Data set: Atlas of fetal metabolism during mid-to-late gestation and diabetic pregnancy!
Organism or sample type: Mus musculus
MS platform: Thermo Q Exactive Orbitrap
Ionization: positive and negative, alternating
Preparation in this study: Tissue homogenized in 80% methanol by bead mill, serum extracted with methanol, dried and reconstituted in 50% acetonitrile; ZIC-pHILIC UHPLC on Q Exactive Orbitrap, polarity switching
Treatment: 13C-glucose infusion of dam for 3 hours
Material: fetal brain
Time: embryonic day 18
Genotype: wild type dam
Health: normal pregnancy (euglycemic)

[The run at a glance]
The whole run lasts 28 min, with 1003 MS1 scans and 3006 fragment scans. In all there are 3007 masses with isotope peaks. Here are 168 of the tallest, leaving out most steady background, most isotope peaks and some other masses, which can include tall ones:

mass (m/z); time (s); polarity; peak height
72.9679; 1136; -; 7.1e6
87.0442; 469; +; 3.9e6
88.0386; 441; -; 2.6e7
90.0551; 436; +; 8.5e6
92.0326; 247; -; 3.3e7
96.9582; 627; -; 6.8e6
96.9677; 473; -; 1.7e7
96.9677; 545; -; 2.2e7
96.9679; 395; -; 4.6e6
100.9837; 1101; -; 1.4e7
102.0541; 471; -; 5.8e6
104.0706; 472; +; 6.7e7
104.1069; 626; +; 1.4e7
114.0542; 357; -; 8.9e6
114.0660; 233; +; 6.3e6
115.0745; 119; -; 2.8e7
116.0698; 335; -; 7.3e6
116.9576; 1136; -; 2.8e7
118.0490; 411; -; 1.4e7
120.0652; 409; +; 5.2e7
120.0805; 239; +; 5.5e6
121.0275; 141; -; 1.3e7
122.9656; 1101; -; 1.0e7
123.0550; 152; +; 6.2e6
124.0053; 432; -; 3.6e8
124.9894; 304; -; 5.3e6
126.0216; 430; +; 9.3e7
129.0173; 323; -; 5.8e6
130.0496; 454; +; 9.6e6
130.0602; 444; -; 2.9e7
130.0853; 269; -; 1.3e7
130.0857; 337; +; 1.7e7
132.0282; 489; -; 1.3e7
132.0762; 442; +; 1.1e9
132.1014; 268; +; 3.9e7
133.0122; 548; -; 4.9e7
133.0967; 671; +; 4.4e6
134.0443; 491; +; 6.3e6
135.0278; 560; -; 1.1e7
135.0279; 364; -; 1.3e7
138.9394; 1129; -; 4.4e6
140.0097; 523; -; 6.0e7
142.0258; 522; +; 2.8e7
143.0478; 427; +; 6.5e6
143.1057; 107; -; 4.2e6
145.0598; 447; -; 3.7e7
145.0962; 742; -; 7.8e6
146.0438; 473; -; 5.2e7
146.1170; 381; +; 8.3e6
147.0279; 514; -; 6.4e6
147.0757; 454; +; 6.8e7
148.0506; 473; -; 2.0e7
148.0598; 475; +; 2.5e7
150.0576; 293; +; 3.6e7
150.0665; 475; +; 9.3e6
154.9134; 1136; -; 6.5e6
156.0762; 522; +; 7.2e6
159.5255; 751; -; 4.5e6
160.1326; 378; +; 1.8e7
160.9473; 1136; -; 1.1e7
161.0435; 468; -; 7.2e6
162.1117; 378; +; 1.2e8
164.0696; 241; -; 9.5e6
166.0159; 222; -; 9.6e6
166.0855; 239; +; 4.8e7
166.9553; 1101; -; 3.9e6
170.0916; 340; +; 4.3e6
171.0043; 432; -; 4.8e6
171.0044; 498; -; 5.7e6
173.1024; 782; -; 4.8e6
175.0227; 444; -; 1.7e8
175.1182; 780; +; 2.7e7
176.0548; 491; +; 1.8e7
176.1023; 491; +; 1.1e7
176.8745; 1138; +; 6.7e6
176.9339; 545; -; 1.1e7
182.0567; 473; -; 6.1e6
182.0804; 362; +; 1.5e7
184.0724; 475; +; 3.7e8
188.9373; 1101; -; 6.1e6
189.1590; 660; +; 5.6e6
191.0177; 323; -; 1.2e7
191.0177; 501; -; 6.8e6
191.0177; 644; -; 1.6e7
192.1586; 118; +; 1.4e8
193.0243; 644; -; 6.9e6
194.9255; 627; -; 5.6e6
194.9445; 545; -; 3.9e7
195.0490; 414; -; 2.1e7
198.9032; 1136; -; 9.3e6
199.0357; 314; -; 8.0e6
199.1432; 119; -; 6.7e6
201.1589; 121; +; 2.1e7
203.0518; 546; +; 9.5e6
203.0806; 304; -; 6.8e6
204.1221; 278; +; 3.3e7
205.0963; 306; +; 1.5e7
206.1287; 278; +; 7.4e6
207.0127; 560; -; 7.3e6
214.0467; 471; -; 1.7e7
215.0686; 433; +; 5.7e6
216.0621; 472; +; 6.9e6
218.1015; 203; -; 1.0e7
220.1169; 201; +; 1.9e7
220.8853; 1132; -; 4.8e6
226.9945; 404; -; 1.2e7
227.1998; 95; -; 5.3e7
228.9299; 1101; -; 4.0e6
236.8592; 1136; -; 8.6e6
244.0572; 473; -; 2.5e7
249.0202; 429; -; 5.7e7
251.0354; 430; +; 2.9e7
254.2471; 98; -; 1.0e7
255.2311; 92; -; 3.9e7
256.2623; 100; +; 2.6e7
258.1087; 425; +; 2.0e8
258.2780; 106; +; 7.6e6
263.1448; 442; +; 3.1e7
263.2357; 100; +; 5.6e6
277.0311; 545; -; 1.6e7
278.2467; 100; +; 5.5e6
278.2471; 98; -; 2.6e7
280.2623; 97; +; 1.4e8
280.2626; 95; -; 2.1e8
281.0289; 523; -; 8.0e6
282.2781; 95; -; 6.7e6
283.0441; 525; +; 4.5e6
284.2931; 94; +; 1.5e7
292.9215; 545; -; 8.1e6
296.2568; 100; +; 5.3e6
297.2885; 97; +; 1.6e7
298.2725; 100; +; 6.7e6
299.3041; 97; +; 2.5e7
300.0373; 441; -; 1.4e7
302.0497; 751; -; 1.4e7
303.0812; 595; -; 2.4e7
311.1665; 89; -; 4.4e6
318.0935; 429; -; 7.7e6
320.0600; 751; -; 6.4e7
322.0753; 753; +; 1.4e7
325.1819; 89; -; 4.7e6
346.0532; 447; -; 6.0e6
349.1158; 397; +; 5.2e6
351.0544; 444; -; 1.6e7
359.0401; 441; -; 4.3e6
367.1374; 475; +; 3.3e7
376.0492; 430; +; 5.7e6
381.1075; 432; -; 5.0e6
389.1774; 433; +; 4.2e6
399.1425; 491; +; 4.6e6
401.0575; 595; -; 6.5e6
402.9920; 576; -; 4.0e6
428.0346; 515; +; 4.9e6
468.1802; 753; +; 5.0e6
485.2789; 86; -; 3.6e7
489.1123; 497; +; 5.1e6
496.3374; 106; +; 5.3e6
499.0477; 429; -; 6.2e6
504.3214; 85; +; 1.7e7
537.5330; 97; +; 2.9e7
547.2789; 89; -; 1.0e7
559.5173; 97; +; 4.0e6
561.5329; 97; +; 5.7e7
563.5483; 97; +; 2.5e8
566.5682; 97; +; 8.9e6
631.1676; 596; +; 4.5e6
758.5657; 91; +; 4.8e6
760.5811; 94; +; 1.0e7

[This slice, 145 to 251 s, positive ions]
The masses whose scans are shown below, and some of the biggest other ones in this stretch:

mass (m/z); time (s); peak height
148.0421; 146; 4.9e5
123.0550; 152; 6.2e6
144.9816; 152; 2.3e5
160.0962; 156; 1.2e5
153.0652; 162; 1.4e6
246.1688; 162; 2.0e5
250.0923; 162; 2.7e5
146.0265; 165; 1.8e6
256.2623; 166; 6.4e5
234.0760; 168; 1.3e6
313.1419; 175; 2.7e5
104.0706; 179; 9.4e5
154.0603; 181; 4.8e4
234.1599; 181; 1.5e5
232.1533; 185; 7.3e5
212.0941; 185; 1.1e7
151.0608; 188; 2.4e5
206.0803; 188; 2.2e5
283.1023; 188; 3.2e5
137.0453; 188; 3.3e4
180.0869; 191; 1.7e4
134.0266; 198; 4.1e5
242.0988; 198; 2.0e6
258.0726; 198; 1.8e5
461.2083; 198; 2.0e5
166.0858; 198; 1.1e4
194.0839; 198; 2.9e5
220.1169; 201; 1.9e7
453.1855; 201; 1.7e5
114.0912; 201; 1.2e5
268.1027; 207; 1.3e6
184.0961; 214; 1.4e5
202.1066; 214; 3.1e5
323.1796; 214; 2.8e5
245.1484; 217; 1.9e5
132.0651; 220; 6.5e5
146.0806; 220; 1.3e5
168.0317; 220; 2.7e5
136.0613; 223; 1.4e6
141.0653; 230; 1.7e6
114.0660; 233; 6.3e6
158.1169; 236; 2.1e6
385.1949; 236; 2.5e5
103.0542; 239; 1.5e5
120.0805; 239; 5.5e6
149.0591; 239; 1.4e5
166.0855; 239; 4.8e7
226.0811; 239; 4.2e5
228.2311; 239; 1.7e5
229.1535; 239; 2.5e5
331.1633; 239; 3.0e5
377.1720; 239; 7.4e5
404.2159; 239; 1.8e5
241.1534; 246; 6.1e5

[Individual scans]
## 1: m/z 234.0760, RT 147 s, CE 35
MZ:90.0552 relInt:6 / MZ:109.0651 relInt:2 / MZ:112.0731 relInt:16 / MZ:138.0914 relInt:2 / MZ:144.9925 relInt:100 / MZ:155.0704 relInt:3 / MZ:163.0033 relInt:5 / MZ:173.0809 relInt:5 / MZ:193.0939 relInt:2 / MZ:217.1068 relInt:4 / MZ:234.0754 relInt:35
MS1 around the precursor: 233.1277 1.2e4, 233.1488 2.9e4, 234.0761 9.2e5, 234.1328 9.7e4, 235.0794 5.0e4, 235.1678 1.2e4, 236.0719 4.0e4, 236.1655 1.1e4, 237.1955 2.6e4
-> Tentatively C[N+](C)(CCO)CCCS(=O)(=O)[O-] (C7H17NO4S, [M+Na]+). (p = 0.57).
Structure candidates for C7H17NO4S [M+Na]+, most likely first:
- 57% C[N+](C)(CCO)CCCS(=O)(=O)[O-]
- 43% not listed
Peak assignments:
- 234.0754 = C7H17NNaO4S+ (precursor)
- 163.0033 = C3H8NaO4S+ loss of C4H9N
- 144.9925 = C3H6NaO3S+ loss of C4H11NO
- 112.0731 = C4H11NNaO+ loss of C3H6O3S
- 90.0552 = C3H8NO2+ loss of C4H9NaO2S

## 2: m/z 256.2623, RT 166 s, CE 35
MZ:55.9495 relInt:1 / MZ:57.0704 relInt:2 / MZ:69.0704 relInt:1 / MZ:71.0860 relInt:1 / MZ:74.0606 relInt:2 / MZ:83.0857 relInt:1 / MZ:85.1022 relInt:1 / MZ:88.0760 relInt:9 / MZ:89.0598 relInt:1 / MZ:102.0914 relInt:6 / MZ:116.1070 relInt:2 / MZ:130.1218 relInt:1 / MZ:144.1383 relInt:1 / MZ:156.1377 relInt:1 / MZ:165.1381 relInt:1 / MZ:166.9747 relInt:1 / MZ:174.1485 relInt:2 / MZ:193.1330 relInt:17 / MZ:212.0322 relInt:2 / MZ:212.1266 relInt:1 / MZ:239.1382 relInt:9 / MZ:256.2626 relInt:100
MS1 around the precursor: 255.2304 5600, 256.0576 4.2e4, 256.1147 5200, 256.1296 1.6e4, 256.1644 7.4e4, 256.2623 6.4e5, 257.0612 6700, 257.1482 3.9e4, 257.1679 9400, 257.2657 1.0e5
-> [M+H]+ of C16H33NO; probably Palmitamide, CCCCCCCCCCCCCCCC(N)=O or a near isomer.

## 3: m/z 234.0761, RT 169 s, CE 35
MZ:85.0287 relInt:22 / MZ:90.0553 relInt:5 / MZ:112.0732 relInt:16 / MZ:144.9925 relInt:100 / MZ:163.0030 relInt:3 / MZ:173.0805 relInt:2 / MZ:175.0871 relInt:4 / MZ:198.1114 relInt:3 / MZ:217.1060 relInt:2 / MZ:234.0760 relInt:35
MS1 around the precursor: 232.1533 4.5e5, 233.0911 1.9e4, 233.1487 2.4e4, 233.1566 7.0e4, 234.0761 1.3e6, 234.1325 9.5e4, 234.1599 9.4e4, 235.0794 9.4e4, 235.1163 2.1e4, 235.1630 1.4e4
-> Tentatively C[N+](C)(CCO)CCCS(=O)(=O)[O-] (C7H17NO4S, [M+Na]+). (p = 0.57).
Structure candidates for C7H17NO4S [M+Na]+, most likely first:
- 57% C[N+](C)(CCO)CCCS(=O)(=O)[O-]
- 43% not listed
Peak assignments:
- 234.0760 = C7H17NNaO4S+ (precursor)
- 144.9925 = C3H6NaO3S+ loss of C4H11NO
- 112.0732 = C4H11NNaO+ loss of C3H6O3S
- 90.0553 = C3H8NO2+ loss of C4H9NaO2S
- 85.0287 = C4H5O2+

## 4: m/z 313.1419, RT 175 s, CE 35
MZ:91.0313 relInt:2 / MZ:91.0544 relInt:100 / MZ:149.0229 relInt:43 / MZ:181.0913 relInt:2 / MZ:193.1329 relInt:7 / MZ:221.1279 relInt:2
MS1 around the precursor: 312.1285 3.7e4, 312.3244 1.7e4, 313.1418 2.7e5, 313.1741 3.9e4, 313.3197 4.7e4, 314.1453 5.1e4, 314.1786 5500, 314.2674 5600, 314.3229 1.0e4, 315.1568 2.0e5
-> [M+H]+ of C19H20O4; probably Benzyl butyl phthalate, CCCCOC(=O)c1ccccc1C(=O)OCc1ccccc1 or a near isomer. (p = 0.86).
Peak assignments:
- 149.0229 = C8H5O3+ loss of C11H16O
- 91.0544 = C7H7+

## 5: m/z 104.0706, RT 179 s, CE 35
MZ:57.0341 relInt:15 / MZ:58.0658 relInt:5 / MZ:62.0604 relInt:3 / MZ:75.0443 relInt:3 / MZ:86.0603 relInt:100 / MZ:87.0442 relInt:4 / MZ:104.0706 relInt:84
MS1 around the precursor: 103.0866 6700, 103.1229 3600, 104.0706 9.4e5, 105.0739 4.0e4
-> [M+H]+ of C4H9NO2; a weak lead is 3-aminoisobutanoic acid, CC(CN)C(=O)O or something close to it. (p = 0.70).
Structure candidates for C4H9NO2 [M+H]+, most likely first:
- 40% 3-aminoisobutanoic acid, CC(CN)C(=O)O
- 60% not listed
Peak assignments:
- 104.0706 = C4H10NO2+ (precursor)
- 86.0603 = C4H8NO+ loss of H2O
- 58.0658 = C3H8N+ loss of CH2O2
- 57.0341 = C3H5O+ loss of CH5NO

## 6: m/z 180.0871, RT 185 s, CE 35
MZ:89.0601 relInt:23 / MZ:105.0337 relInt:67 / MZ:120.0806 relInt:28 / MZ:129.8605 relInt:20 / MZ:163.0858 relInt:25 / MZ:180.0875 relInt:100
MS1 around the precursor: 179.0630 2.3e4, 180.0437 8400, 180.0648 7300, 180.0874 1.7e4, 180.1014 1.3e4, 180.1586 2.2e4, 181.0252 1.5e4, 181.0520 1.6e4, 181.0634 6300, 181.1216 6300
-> Tentative composition C7H10N5O+. The spectrum may be mixed.

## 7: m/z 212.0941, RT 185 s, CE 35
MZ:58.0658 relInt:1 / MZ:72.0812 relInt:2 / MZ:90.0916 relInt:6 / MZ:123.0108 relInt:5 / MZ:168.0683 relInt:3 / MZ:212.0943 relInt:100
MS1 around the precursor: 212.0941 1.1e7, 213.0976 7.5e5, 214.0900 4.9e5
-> Composition C7H18NO4S+; not identified further. (p = 1.00). Likely class: Organic sulfonic acids and derivatives.
Peak assignments:
- 212.0943 = C7H18NO4S+ (precursor)
- 168.0683 = C5H14NO3S+ loss of C2H4O
- 123.0108 = C3H7O3S+ loss of C4H11NO
- 90.0916 = C4H12NO+ loss of C3H6O3S
- 72.0812 = C4H10N+ loss of C3H8O4S
- 58.0658 = C3H8N+ loss of C4H10O4S

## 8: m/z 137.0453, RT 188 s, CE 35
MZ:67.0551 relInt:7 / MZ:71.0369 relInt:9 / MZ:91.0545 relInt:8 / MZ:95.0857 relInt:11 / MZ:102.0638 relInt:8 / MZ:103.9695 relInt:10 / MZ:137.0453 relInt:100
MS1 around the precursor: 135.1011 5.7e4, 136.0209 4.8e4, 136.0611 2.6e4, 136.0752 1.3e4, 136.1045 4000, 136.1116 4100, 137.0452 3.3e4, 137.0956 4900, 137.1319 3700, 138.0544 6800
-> Composition C5H5N4O+; not identified further. A better scan would help confirm this.

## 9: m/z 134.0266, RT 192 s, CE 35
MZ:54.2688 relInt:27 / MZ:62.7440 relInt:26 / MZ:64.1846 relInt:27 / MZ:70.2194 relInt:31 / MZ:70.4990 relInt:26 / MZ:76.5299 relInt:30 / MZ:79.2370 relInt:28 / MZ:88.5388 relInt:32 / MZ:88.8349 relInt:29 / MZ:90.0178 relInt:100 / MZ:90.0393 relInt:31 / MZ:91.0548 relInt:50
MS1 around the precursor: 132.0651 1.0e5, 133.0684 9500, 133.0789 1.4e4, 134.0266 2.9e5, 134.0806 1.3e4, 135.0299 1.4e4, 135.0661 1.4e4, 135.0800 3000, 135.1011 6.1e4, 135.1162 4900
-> Tentative composition C4H8NO2S+. A better scan would help confirm this. Some main peaks are unassigned, so the spectrum may be mixed.

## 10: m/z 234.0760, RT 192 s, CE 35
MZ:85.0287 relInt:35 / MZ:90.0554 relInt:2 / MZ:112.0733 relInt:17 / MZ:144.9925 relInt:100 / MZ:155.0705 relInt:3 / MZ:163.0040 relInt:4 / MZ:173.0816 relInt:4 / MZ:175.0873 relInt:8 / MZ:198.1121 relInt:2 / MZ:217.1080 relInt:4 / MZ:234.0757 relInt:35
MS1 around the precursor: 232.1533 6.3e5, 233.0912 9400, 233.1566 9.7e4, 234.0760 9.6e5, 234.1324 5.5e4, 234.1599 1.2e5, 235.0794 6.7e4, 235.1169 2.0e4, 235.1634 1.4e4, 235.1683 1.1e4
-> Tentatively C[N+](C)(CCO)CCCS(=O)(=O)[O-] (C7H17NO4S, [M+Na]+). (p = 0.57).
Structure candidates for C7H17NO4S [M+Na]+, most likely first:
- 57% C[N+](C)(CCO)CCCS(=O)(=O)[O-]
- 43% not listed
Peak assignments:
- 234.0757 = C7H17NNaO4S+ (precursor)
- 144.9925 = C3H6NaO3S+ loss of C4H11NO
- 112.0733 = C4H11NNaO+ loss of C3H6O3S
- 85.0287 = C4H5O2+

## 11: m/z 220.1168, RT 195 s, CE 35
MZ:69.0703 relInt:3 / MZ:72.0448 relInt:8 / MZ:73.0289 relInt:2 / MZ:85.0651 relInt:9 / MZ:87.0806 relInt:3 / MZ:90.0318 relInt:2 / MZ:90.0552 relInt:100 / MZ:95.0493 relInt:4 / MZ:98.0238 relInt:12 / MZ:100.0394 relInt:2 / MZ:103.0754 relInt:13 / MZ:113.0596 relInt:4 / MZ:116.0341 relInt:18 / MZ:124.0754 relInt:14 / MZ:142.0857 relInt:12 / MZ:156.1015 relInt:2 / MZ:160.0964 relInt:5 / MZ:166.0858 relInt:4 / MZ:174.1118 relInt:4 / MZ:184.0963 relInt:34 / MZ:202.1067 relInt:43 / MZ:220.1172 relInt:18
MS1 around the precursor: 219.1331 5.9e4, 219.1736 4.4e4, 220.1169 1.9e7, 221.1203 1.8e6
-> Level 2: pantothenic acid | C9H17NO5 | [M+H]+ | CC(C)(CO)C(O)C(=O)NCCC(=O)O.
Peak assignments:
- 220.1172 = C9H18NO5+ (precursor)
- 202.1067 = C9H16NO4+ loss of H2O
- 184.0963 = C9H14NO3+ loss of 2 H2O
- 174.1118 = C8H16NO3+ loss of CH2O2
- 166.0858 = C9H12NO2+ loss of 3 H2O
- 160.0964 = C7H14NO3+ loss of C2H4O2
- 156.1015 = C8H14NO2+ loss of CH2O2 + H2O
- 142.0857 = C7H12NO2+ loss of C2H6O3
- 124.0754 = C7H10NO+
- 116.0341 = C4H6NO3+ loss of C5H12O2
- 113.0596 = C6H9O2+ loss of C3H9NO3
- 103.0754 = C5H11O2+ loss of C4H7NO3
- 100.0394 = C4H6NO2+ loss of C5H12O3
- 98.0238 = C4H4NO2+
- 95.0493 = C6H7O+
- 90.0552 = C3H8NO2+ loss of C6H10O3
- 87.0806 = C5H11O+ loss of C4H7NO4
- 85.0651 = C5H9O+ loss of C4H9NO4
- 73.0289 = C3H5O2+ loss of C6H13NO3
- 72.0448 = C3H6NO+ loss of C6H12O4
- 69.0703 = C5H9+ loss of C4H9NO5

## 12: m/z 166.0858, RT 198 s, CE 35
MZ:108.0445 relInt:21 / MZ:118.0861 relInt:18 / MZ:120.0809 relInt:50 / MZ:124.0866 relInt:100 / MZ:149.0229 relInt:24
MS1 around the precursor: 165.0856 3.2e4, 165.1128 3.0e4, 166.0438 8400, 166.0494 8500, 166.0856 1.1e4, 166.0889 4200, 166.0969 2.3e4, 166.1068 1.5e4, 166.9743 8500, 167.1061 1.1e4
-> Mass differences fit CH2O2 to 120.0809. Fragments with one fitting formula: 120.0809 C8H10N+. The spectrum may be mixed.

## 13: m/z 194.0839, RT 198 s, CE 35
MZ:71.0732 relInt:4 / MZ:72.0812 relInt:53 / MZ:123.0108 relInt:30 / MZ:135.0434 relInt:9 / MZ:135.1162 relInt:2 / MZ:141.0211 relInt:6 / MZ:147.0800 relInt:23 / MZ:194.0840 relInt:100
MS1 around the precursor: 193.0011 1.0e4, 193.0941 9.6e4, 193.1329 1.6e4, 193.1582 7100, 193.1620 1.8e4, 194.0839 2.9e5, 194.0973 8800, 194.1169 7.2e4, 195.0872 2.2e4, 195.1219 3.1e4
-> Tentative composition C7H16NO3S+. (p = 0.77).
Peak assignments:
- 194.0840 = C7H16NO3S+ (precursor)
- 123.0108 = C3H7O3S+ loss of C4H9N
- 72.0812 = C4H10N+ loss of C3H6O3S

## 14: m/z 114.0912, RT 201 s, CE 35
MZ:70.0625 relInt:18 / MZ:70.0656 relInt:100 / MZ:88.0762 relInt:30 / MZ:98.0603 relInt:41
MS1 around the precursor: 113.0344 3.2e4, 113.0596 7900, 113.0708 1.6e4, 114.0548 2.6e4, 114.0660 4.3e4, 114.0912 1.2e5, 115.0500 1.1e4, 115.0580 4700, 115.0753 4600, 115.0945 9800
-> C6H12NO+; most likely C6H11NO as [M+H]+. No structure assigned. (p = 0.72).
Structure candidates for C6H11NO [M+H]+, most likely first:
- 26% 2,4,5-trimethyl-2,5-dihydro-1,3-oxazole, CC1=NC(C)OC1C
- 74% not listed
Peak assignments:
- 98.0603 = C5H8NO+ loss of CH4
- 88.0762 = C4H10NO+ loss of C2H2
- 70.0656 = C4H8N+ loss of C2H4O

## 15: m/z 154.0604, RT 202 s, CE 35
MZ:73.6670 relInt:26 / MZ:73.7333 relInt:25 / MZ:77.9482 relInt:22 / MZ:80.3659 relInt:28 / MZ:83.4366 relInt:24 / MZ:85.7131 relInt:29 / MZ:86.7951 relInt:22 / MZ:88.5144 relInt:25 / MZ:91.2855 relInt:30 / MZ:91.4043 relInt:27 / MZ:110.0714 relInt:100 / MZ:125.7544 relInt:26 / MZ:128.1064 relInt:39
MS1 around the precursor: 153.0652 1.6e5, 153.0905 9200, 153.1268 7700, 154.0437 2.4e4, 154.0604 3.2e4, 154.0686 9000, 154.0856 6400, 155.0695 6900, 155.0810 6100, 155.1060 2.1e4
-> C6H8N3O2+; most likely C6H7N3O2 as [M+H]+. No structure assigned. Some main peaks are unassigned, so the spectrum may be mixed. The spectrum may be mixed.

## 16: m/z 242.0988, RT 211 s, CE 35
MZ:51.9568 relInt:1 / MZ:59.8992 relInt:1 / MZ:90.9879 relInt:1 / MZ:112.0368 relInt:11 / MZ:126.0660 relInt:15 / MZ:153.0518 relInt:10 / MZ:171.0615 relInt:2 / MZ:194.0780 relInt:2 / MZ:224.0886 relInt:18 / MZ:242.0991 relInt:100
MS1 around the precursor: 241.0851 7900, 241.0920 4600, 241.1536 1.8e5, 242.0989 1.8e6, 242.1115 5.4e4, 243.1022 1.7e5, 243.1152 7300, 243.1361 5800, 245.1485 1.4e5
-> This mass peaks at the same time as that of scan 11, and the two masses fit one molecule, C9H17NO5, as [M+H]+ there and [M+Na]+ here. Tentative: pantothenic acid (C9H17NO5, [M+Na]+), CC(C)(CO)C(O)C(=O)NCCC(=O)O, or a close isomer.
Peak assignments:
- 242.0991 = C9H17NNaO5+ (precursor)
- 224.0886 = C9H15NNaO4+ loss of H2O
- 194.0780 = C8H13NNaO3+ loss of CH4O2
- 171.0615 = C6H12NaO4+ loss of C3H5NO
- 153.0518 = C6H10NaO3+ loss of C3H7NO2
- 112.0368 = C3H7NNaO2+ loss of C6H10O3

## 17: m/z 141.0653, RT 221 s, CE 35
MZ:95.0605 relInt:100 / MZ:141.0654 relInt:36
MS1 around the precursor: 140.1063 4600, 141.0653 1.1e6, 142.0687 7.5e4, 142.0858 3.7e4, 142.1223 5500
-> C6H9N2O2+; most likely C6H8N2O2 as [M+H]+. No structure assigned. (p = 0.99).
Structure candidates for C6H8N2O2 [M+H]+, most likely first:
- 26% Methylimidazoleacetic acid, Cn1cnc(CC(=O)O)c1
- 74% not listed
Peak assignments:
- 141.0654 = C6H9N2O2+ (precursor)
- 95.0605 = C5H7N2+ loss of CH2O2

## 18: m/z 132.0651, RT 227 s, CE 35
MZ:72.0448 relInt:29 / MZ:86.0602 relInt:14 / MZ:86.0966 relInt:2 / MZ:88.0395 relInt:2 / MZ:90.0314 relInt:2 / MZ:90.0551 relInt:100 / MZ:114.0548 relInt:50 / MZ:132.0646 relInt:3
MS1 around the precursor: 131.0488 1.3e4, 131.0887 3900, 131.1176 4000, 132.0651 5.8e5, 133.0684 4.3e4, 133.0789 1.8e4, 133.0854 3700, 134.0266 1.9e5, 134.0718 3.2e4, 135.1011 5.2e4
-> C5H10NO3+; most likely C5H9NO3 as [M+H]+. No structure assigned. (p = 1.00).
Structure candidates for C5H9NO3 [M+H]+, most likely first:
- 43% N-Acetyl-beta-alanine, CC(=O)NCCC(=O)O
- 14% N-acetylalanine, CC(=O)NC(C)C(=O)O
- 43% not listed
Peak assignments:
- 132.0646 = C5H10NO3+ (precursor)
- 114.0548 = C5H8NO2+ loss of H2O
- 90.0551 = C3H8NO2+ loss of C2H2O
- 86.0602 = C4H8NO+ loss of CH2O2
- 72.0448 = C3H6NO+ loss of C2H4O2

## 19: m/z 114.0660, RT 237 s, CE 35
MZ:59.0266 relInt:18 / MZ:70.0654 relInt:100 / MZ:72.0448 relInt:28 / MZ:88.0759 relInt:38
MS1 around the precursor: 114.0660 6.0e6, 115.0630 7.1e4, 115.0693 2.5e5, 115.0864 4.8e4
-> C4H8N3O+; most likely C4H7N3O as [M+H]+. No structure assigned.

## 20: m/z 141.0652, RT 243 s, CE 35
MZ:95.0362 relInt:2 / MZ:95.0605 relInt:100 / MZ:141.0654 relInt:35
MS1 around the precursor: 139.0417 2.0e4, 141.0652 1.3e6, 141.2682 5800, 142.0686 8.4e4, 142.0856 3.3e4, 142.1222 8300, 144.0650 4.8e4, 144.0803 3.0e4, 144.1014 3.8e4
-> C6H9N2O2+; most likely C6H8N2O2 as [M+H]+. No structure assigned. (p = 0.99).
Structure candidates for C6H8N2O2 [M+H]+, most likely first:
- 26% Methylimidazoleacetic acid, Cn1cnc(CC(=O)O)c1
- 74% not listed
Peak assignments:
- 141.0654 = C6H9N2O2+ (precursor)
- 95.0605 = C5H7N2+ loss of CH2O2

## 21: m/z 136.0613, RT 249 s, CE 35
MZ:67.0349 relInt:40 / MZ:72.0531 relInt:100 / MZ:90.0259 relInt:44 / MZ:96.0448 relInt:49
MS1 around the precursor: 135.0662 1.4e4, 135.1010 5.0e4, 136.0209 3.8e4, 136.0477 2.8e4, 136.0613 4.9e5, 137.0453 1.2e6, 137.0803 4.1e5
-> Tentative composition C5H6N5+. Some main peaks are unassigned, so the spectrum may be mixed.

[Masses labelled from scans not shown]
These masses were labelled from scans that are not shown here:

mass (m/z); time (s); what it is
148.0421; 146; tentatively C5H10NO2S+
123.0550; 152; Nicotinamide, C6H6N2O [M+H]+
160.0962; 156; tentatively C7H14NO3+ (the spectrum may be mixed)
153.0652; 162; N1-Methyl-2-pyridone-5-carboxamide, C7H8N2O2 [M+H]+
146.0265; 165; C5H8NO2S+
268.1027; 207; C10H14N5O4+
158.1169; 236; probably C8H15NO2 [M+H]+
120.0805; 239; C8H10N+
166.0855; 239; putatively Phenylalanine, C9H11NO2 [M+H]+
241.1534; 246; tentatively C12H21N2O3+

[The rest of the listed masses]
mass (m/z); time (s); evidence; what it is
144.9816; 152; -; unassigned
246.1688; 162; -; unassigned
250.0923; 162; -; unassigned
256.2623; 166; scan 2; likely Palmitamide or an isomer, C16H33NO [M+H]+, usually a lab contaminant
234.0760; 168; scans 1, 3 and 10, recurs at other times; tentatively C[N+](C)(CCO)CCCS(=O)(=O)[O-], C7H17NO4S [M+Na]+, usually a lab contaminant (perhaps background, or a peak's tail)
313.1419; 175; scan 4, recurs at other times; likely Benzyl butyl phthalate or an isomer, C19H20O4 [M+H]+, usually a lab contaminant (perhaps background, or a peak's tail)
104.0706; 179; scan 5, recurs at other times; tentatively 3-aminoisobutanoic acid or an isomer, C4H9NO2 [M+H]+ (perhaps background, or a peak's tail)
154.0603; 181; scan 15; probably C6H7N3O2 [M+H]+ (the spectrum may be mixed)
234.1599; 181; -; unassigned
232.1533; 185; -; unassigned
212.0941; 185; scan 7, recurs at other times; C7H18NO4S+ (perhaps background, or a peak's tail)
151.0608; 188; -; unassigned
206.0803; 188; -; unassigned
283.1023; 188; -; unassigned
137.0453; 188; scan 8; probably C5H5N4O+
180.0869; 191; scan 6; tentatively C7H10N5O+ (the spectrum may be mixed)
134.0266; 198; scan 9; tentatively C4H8NO2S+ (the spectrum may be mixed)
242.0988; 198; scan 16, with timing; probably [M+Na]+ of the molecule that gives 220.1169 (putatively pantothenic acid)
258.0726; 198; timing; probably [M+K]+ of the molecule that gives 220.1169 (putatively pantothenic acid)
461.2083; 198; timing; probably [2M+Na]+ of the molecule that gives 220.1169 (putatively pantothenic acid)
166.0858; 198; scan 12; unassigned
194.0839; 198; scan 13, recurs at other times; tentatively C7H16NO3S+ (perhaps background, or a peak's tail)
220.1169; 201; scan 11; putatively pantothenic acid, C9H17NO5 [M+H]+
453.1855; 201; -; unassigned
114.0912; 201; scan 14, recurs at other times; probably C6H11NO [M+H]+ (perhaps background, or a peak's tail)
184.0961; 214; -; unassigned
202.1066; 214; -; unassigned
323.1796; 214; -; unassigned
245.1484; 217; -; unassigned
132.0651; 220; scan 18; probably C5H9NO3 [M+H]+
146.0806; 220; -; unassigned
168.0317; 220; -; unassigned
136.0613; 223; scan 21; tentatively C5H6N5+ (the spectrum may be mixed)
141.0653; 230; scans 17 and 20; probably C6H8N2O2 [M+H]+
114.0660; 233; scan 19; probably C4H7N3O [M+H]+
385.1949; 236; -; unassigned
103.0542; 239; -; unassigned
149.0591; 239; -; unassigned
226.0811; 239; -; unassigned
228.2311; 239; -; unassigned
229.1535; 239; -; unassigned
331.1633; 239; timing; probably [2M+H]+ of the molecule that gives 166.0855 (putatively Phenylalanine)
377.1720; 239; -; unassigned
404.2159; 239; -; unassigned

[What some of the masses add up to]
- At 201 s, 4 masses probably come from one molecule, putatively pantothenic acid (C9H17NO5): 220.1169 [M+H]+, 242.0988 [M+Na]+, 258.0726 [M+K]+ and 461.2083 [2M+Na]+.
- At 239 s, 2 masses probably come from one molecule, putatively Phenylalanine (C9H11NO2): 166.0855 [M+H]+ and 331.1633 [2M+H]+.